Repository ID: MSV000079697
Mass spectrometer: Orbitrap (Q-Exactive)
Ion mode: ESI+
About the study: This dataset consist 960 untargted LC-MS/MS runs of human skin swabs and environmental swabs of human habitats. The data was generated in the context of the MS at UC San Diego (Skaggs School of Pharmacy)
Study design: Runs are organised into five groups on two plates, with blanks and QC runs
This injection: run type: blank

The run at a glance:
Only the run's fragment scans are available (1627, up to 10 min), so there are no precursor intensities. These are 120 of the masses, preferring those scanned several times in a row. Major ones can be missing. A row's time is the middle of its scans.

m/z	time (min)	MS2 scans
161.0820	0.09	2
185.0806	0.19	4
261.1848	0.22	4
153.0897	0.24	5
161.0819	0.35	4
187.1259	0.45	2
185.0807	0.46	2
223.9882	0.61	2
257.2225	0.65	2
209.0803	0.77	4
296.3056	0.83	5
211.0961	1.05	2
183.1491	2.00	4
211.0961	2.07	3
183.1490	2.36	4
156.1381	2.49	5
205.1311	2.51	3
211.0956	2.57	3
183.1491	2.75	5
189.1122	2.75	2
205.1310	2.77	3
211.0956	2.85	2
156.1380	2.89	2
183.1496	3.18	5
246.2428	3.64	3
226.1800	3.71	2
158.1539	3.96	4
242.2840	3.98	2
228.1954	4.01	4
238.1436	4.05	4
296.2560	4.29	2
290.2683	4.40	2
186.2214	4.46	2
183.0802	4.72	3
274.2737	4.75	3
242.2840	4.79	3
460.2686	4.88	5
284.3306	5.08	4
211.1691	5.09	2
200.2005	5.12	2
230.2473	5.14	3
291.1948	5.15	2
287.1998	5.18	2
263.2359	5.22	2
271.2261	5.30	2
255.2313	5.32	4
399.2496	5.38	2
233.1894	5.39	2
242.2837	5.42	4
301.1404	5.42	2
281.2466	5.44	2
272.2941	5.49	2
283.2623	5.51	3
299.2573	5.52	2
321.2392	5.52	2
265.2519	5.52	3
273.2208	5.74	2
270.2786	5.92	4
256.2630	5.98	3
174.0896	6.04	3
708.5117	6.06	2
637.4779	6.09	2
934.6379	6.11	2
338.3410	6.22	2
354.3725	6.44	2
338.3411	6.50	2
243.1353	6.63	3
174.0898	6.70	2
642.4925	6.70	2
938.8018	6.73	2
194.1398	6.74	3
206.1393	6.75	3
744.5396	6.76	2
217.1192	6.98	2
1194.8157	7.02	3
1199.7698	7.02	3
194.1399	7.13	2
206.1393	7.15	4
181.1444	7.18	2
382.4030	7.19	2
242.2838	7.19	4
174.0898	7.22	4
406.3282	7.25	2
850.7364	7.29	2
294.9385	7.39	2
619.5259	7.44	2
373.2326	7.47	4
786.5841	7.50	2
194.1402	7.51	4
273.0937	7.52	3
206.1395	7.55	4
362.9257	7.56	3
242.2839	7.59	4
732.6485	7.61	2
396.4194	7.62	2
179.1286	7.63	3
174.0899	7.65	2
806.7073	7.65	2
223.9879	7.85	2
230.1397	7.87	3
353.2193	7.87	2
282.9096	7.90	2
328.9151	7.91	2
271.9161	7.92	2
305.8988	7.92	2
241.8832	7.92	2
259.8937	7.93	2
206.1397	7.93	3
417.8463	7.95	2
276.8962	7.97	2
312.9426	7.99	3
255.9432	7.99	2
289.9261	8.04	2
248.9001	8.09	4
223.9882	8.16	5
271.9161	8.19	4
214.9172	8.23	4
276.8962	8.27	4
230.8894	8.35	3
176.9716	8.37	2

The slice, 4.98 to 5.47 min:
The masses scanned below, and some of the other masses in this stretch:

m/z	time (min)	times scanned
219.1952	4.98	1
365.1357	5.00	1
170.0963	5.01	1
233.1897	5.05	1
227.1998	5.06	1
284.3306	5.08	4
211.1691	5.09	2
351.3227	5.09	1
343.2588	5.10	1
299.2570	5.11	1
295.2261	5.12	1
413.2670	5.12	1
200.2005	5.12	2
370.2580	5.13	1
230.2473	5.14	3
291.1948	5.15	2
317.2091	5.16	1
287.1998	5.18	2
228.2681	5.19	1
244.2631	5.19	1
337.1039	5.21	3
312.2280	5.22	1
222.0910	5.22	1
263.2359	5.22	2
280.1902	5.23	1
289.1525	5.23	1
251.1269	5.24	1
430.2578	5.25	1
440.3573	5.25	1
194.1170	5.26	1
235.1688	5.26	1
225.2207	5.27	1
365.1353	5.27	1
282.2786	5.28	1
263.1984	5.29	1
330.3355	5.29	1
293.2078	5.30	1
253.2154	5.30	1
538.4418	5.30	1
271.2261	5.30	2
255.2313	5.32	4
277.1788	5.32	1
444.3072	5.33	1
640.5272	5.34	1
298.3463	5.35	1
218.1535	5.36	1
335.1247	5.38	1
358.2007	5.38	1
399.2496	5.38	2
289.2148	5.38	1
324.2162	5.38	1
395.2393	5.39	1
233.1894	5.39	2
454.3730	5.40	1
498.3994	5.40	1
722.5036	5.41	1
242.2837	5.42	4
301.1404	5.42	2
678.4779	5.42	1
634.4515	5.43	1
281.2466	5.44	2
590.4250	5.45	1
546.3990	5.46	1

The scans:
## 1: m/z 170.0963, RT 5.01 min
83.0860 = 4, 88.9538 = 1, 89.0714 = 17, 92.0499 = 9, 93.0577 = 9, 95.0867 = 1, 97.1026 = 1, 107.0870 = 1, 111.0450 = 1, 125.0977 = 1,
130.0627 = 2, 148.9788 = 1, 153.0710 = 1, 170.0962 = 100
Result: Neutral losses: C6H6 to 92.0499. Ion formula C12H12N+; adduct and structure open.

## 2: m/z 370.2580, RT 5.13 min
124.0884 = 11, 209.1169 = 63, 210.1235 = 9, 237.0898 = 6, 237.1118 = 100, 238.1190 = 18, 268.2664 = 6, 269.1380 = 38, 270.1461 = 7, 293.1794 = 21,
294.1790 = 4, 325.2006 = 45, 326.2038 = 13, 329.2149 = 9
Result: Neutral losses: C2H7N to 325.2006. Ion formula probably C20H36NO5+. This ion alone may not settle the call. (p = 0.80)

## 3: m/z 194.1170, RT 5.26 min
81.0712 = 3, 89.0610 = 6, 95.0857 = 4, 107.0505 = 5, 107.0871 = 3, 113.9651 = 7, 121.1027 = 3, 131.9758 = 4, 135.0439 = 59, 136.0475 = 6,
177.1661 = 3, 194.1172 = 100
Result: Neutral losses: C3H9N to 135.0439. Ion formula C11H16NO2+; adduct and structure open. This scan alone may not settle the call. (p = 0.98)

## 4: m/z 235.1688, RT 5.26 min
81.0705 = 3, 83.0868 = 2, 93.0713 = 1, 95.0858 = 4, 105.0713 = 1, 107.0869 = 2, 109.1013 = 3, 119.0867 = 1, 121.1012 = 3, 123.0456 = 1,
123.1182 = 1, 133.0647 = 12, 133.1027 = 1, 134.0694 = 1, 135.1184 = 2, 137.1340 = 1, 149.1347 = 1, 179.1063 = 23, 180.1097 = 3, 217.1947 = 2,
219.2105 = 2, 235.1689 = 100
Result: Neutral losses: C4H8 to 179.1063. C15H23O2+; most likely C15H22O2 as [M+H]+. No structure assigned. (p = 0.80)

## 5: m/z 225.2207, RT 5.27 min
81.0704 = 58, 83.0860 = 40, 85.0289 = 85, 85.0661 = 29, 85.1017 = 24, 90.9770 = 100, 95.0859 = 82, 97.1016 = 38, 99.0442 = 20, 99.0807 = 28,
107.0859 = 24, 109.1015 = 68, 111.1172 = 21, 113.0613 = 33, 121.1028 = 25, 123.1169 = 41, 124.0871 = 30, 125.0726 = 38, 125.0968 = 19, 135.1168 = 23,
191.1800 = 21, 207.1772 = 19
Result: C15H29O+; most likely C15H28O as [M+H]+. No structure assigned.

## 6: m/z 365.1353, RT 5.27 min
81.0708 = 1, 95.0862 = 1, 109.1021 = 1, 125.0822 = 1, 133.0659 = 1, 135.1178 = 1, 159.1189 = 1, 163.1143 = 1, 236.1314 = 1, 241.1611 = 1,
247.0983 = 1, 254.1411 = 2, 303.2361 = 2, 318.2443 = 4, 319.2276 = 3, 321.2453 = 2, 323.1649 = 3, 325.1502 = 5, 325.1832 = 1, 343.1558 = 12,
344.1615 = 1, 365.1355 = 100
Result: Ion formula probably C20H22NaO5+.

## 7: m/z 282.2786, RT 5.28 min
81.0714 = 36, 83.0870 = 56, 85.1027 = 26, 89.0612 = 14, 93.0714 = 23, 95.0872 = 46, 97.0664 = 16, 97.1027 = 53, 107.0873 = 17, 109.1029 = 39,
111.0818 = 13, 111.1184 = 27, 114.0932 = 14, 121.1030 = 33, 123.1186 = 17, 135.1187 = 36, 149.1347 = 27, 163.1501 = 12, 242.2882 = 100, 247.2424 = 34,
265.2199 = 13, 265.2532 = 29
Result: Neutral losses: NH3 to 265.2532, H2O + NH3 to 247.2424. No confident formula. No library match.

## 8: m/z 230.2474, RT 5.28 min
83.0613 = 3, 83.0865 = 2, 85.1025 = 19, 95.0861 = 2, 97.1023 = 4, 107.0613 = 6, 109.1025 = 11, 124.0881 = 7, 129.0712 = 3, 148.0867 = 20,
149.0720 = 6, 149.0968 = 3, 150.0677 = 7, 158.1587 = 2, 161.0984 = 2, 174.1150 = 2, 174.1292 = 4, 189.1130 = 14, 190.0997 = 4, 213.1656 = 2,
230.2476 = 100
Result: Ion formula probably C14H32NO+.

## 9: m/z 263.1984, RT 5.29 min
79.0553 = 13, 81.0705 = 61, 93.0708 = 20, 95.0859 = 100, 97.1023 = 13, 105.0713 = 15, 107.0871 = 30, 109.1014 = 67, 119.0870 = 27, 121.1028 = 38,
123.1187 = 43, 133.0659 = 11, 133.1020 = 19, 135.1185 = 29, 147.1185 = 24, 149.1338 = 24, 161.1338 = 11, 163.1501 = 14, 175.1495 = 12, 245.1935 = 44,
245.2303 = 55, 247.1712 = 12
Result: Ion formula probably C17H27O2+. (p = 0.78)

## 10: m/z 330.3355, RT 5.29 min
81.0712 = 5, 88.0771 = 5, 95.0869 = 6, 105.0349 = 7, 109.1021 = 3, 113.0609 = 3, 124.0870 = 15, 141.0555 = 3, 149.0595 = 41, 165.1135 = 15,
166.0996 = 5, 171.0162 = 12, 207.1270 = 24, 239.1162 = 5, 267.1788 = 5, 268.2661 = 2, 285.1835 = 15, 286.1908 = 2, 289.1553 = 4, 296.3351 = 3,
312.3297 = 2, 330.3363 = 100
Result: Ion formula probably C20H44NO2+. This scan alone may not settle the call.

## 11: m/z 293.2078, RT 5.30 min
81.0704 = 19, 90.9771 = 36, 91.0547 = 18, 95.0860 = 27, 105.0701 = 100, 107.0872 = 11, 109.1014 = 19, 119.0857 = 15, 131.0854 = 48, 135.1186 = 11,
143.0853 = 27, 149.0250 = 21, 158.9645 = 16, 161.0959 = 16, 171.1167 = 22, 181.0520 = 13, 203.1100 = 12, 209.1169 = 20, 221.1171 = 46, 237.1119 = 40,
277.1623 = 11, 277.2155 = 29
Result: By mass alone: 109.1014 C8H13+, 95.0860 C7H11+, 91.0547 C7H7+, 81.0704 C6H9+. No confident formula. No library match.

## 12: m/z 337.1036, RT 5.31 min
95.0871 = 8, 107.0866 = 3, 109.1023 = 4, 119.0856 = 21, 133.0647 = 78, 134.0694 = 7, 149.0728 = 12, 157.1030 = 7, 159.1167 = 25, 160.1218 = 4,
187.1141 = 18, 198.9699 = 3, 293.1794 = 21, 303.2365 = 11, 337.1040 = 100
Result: Ion formula probably C18H18NaO5+. (p = 0.68)

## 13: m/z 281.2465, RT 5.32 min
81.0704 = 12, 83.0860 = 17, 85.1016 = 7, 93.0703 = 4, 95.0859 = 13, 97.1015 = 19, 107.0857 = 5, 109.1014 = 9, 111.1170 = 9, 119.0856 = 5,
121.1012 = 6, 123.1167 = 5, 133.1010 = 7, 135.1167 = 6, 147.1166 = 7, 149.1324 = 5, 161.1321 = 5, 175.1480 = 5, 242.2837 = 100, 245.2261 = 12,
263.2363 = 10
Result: Neutral losses: H2O to 263.2363, 2 H2O to 245.2261. Ion formula C18H33O2+; adduct and structure open. Much of the strong signal is not assigned to this ion.

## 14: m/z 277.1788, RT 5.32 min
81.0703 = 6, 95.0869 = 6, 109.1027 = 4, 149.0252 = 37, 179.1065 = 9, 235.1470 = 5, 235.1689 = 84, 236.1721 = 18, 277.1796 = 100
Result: Neutral losses: C2H2O to 235.1689. Ion formula C17H25O3+; adduct and structure open. This scan alone may not settle the call. (p = 0.95).
Possible structures for C17H24O3 [M+H]+ (probability): cyclandelate, CC1CC(OC(=O)C(O)c2ccccc2)CC(C)(C)C1 0.32; CC(=O)Oc1c(C)cc2c(c1O)C(C)CCC2C(C)C 0.03; something else 0.65

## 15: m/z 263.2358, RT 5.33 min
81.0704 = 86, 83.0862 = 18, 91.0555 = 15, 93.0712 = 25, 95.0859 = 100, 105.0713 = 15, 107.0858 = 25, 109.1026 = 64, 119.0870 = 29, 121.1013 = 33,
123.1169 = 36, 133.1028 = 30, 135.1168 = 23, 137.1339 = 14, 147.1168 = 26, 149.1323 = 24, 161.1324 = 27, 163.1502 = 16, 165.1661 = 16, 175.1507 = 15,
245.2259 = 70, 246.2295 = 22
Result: Neutral losses: H2O to 245.2259. By mass alone: 161.1324 C12H17+, 123.1169 C9H15+, 121.1013 C9H13+, 95.0859 C7H11+, 81.0704 C6H9+. Formula candidates: C18H31O+ 0.91. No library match.

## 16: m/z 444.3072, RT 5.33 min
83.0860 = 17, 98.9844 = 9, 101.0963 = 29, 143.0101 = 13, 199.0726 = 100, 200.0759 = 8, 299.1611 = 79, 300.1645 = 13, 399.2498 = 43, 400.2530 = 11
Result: Neutral losses: C2H7N to 399.2498. C20H47NO7P+; most likely C20H43O7P as [M+NH4]+. No structure assigned. (p = 0.85).
Possible structures for C20H43O7P [M+NH4]+ (probability): CCCCCCOCCOP(=O)(OCCOCCCC)OCCOCCCC (in silico) 0.10; something else 0.90

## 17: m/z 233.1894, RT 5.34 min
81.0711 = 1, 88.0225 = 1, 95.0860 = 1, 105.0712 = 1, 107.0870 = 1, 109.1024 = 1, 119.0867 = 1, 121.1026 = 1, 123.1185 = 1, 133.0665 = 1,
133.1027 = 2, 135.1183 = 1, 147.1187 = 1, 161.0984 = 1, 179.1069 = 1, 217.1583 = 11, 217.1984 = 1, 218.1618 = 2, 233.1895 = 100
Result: Ion formula C16H25O+; adduct and structure open. This scan alone may not settle the call. (p = 0.96)

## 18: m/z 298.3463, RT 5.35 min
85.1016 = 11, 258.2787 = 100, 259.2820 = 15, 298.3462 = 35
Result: Ion formula probably C20H44N+. Much of the strong signal is not assigned to this ion.

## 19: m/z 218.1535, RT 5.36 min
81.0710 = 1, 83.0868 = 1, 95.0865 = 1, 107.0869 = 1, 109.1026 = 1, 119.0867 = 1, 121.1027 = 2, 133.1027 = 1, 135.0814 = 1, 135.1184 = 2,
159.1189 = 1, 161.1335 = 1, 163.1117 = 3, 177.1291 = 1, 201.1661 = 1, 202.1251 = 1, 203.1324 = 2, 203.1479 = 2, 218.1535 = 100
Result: Ion formula probably C14H20NO+.

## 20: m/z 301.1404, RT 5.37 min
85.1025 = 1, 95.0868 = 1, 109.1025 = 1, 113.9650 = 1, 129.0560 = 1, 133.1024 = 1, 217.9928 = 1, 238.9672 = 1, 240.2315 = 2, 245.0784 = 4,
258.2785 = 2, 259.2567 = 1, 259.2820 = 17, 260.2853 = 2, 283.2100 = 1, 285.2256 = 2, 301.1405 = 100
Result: Neutral losses: C4H8 to 245.0784. Ion formula probably C16H22NaO4+. This scan alone may not settle the call.

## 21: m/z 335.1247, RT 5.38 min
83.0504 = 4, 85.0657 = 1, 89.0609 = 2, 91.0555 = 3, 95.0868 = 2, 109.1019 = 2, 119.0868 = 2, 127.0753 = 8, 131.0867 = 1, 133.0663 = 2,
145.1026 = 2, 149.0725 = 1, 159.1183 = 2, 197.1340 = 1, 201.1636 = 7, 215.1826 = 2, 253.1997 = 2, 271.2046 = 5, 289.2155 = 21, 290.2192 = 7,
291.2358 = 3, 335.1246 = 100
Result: Ion formula C19H20NaO4+; adduct and structure open. This ion alone may not settle the call.

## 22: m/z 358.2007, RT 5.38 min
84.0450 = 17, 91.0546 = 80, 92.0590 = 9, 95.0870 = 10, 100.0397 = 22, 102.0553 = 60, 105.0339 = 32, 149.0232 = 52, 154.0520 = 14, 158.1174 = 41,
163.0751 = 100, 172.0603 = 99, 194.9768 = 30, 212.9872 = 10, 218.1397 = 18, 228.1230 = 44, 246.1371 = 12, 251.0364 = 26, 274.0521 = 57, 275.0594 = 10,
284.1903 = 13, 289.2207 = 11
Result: Ion formula probably C21H28NO4+. (p = 0.63)

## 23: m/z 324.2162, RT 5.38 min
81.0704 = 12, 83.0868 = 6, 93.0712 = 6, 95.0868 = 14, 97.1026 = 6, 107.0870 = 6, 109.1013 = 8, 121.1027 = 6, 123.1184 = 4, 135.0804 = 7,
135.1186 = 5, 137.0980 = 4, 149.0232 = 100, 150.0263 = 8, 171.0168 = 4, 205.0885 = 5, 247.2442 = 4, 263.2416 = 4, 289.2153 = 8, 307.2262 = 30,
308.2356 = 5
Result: C18H30NO4+; most likely C18H26O4 as [M+NH4]+. No structure assigned. This scan alone may not settle the call. (p = 0.89)

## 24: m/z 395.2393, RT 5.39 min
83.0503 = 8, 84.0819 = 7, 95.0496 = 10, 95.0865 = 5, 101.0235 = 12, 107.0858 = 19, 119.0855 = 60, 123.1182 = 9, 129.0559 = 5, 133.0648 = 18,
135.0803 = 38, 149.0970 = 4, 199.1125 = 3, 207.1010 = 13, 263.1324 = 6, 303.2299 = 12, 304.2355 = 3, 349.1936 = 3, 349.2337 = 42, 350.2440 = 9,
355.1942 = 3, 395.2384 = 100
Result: By mass alone: 119.0855 C9H11+, 107.0858 C8H11+, 101.0235 C4H5O3+, 95.0865 C7H11+, 95.0496 C6H7O+. No confident formula. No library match.

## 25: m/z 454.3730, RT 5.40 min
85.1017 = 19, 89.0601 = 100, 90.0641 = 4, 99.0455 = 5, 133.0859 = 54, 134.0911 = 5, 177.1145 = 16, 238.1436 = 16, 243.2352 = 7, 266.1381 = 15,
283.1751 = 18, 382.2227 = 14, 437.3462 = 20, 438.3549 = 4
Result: Tentatively CCCCCCCCCCCOCCOCCOCCOCCOCCOCCO or a related isomer (C23H48O7, [M+NH4]+). (p = 0.64) Likely class: Organooxygen compounds.

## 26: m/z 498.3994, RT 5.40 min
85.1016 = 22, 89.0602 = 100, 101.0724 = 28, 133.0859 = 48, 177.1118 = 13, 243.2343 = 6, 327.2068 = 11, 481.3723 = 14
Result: Tentatively CCCCCCCCCCCOCCOCCOCCOCCOCCOCCOCCO or a related isomer (C25H52O8, [M+NH4]+). (p = 0.54) Likely class: Organooxygen compounds.

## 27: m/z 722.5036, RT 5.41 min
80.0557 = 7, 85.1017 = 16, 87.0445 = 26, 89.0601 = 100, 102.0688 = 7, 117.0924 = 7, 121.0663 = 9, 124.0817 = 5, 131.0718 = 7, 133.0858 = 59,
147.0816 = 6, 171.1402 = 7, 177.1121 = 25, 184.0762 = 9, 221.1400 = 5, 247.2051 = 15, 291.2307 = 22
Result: Tentatively CCCCCCCCCc1ccc(OCCOCCOCCOCCOCCOCCOCCOCCOCCOCCOCCO)cc1 or a related isomer (C37H68O12, [M+NH4]+). (p = 0.52). Likely class: Phenol ethers.
Possible structures for C37H68O12 [M+NH4]+ (probability): CCCCCCCCCc1ccc(OCCOCCOCCOCCOCCOCCOCCOCCOCCOCCOCCO)cc1 0.37; CCCCCCC(C)(C)c1ccc(OCCOCCOCCOCCOCCOCCOCCOCCOCCOCCOCCO)cc1 0.11; CCC(C)CCC(CC)c1ccc(OCCOCCOCCOCCOCCOCCOCCOCCOCCOCCOCCO)cc1 0.06; something else 0.46

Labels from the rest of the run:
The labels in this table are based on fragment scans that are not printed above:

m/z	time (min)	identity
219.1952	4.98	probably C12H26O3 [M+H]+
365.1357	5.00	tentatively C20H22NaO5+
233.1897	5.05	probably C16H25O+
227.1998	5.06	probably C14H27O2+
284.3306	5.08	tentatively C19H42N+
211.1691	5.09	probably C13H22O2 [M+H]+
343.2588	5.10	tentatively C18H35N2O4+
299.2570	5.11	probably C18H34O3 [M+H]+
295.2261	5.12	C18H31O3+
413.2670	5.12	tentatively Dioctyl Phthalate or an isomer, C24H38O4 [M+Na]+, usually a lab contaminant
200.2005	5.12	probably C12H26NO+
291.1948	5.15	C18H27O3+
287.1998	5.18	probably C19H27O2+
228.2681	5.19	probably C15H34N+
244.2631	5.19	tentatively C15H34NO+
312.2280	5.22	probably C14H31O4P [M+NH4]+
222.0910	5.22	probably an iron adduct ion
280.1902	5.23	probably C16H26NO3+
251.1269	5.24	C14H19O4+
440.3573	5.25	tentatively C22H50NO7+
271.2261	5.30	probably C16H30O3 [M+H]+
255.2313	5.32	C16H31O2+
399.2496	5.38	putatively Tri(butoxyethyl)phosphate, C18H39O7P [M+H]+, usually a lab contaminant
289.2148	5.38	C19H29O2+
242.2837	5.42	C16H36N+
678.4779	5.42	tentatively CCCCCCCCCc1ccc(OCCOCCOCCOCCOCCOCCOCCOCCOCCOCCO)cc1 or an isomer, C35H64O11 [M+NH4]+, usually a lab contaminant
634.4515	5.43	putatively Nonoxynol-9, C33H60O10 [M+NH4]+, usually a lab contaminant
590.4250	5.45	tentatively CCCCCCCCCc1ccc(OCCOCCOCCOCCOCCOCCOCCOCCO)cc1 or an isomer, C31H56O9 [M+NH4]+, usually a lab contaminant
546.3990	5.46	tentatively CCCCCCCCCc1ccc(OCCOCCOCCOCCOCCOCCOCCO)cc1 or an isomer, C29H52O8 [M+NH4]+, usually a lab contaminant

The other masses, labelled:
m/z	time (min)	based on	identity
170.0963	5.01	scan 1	probably C12H12N+
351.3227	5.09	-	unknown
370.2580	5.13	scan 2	tentatively C20H36NO5+
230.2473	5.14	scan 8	tentatively C14H32NO+
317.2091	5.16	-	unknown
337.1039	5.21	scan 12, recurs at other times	tentatively C18H18NaO5+ (perhaps background, or a peak's tail)
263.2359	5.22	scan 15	unknown
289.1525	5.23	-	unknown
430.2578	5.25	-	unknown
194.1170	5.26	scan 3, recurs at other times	probably C11H16NO2+ (perhaps background, or a peak's tail)
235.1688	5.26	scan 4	probably C15H22O2 [M+H]+
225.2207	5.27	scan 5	probably C15H28O [M+H]+
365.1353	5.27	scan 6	tentatively C20H22NaO5+
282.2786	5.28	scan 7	unknown
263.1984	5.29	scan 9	tentatively C17H27O2+
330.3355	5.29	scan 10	tentatively C20H44NO2+
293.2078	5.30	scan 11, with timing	probably [M+Na]+ of the molecule that gives 271.2261 (C16H30O3)
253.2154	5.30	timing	probably [M+H-H2O]+ of the molecule that gives 271.2261 (C16H30O3)
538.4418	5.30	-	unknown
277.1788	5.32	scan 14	probably C17H25O3+
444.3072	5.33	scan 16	probably C20H43O7P [M+NH4]+
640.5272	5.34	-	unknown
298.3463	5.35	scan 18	tentatively C20H44N+ (the spectrum may be mixed)
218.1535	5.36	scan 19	tentatively C14H20NO+
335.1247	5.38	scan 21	probably C19H20NaO4+
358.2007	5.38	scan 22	tentatively C21H28NO4+
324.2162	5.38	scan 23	probably C18H26O4 [M+NH4]+
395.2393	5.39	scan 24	unknown
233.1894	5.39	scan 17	probably C16H25O+
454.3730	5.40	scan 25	tentatively CCCCCCCCCCCOCCOCCOCCOCCOCCOCCO or an isomer, C23H48O7 [M+NH4]+, usually a lab contaminant
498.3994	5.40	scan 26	tentatively CCCCCCCCCCCOCCOCCOCCOCCOCCOCCOCCO or an isomer, C25H52O8 [M+NH4]+, usually a lab contaminant
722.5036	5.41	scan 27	tentatively CCCCCCCCCc1ccc(OCCOCCOCCOCCOCCOCCOCCOCCOCCOCCOCCO)cc1 or an isomer, C37H68O12 [M+NH4]+, usually a lab contaminant
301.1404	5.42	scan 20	tentatively C16H22NaO4+
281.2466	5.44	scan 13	probably C18H33O2+ (the spectrum may be mixed)

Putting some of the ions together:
- At 5.30 min, 3 masses probably come from one molecule, C16H30O3: 271.2261 [M+H]+, 293.2078 [M+Na]+ and 253.2154 [M+H-H2O]+.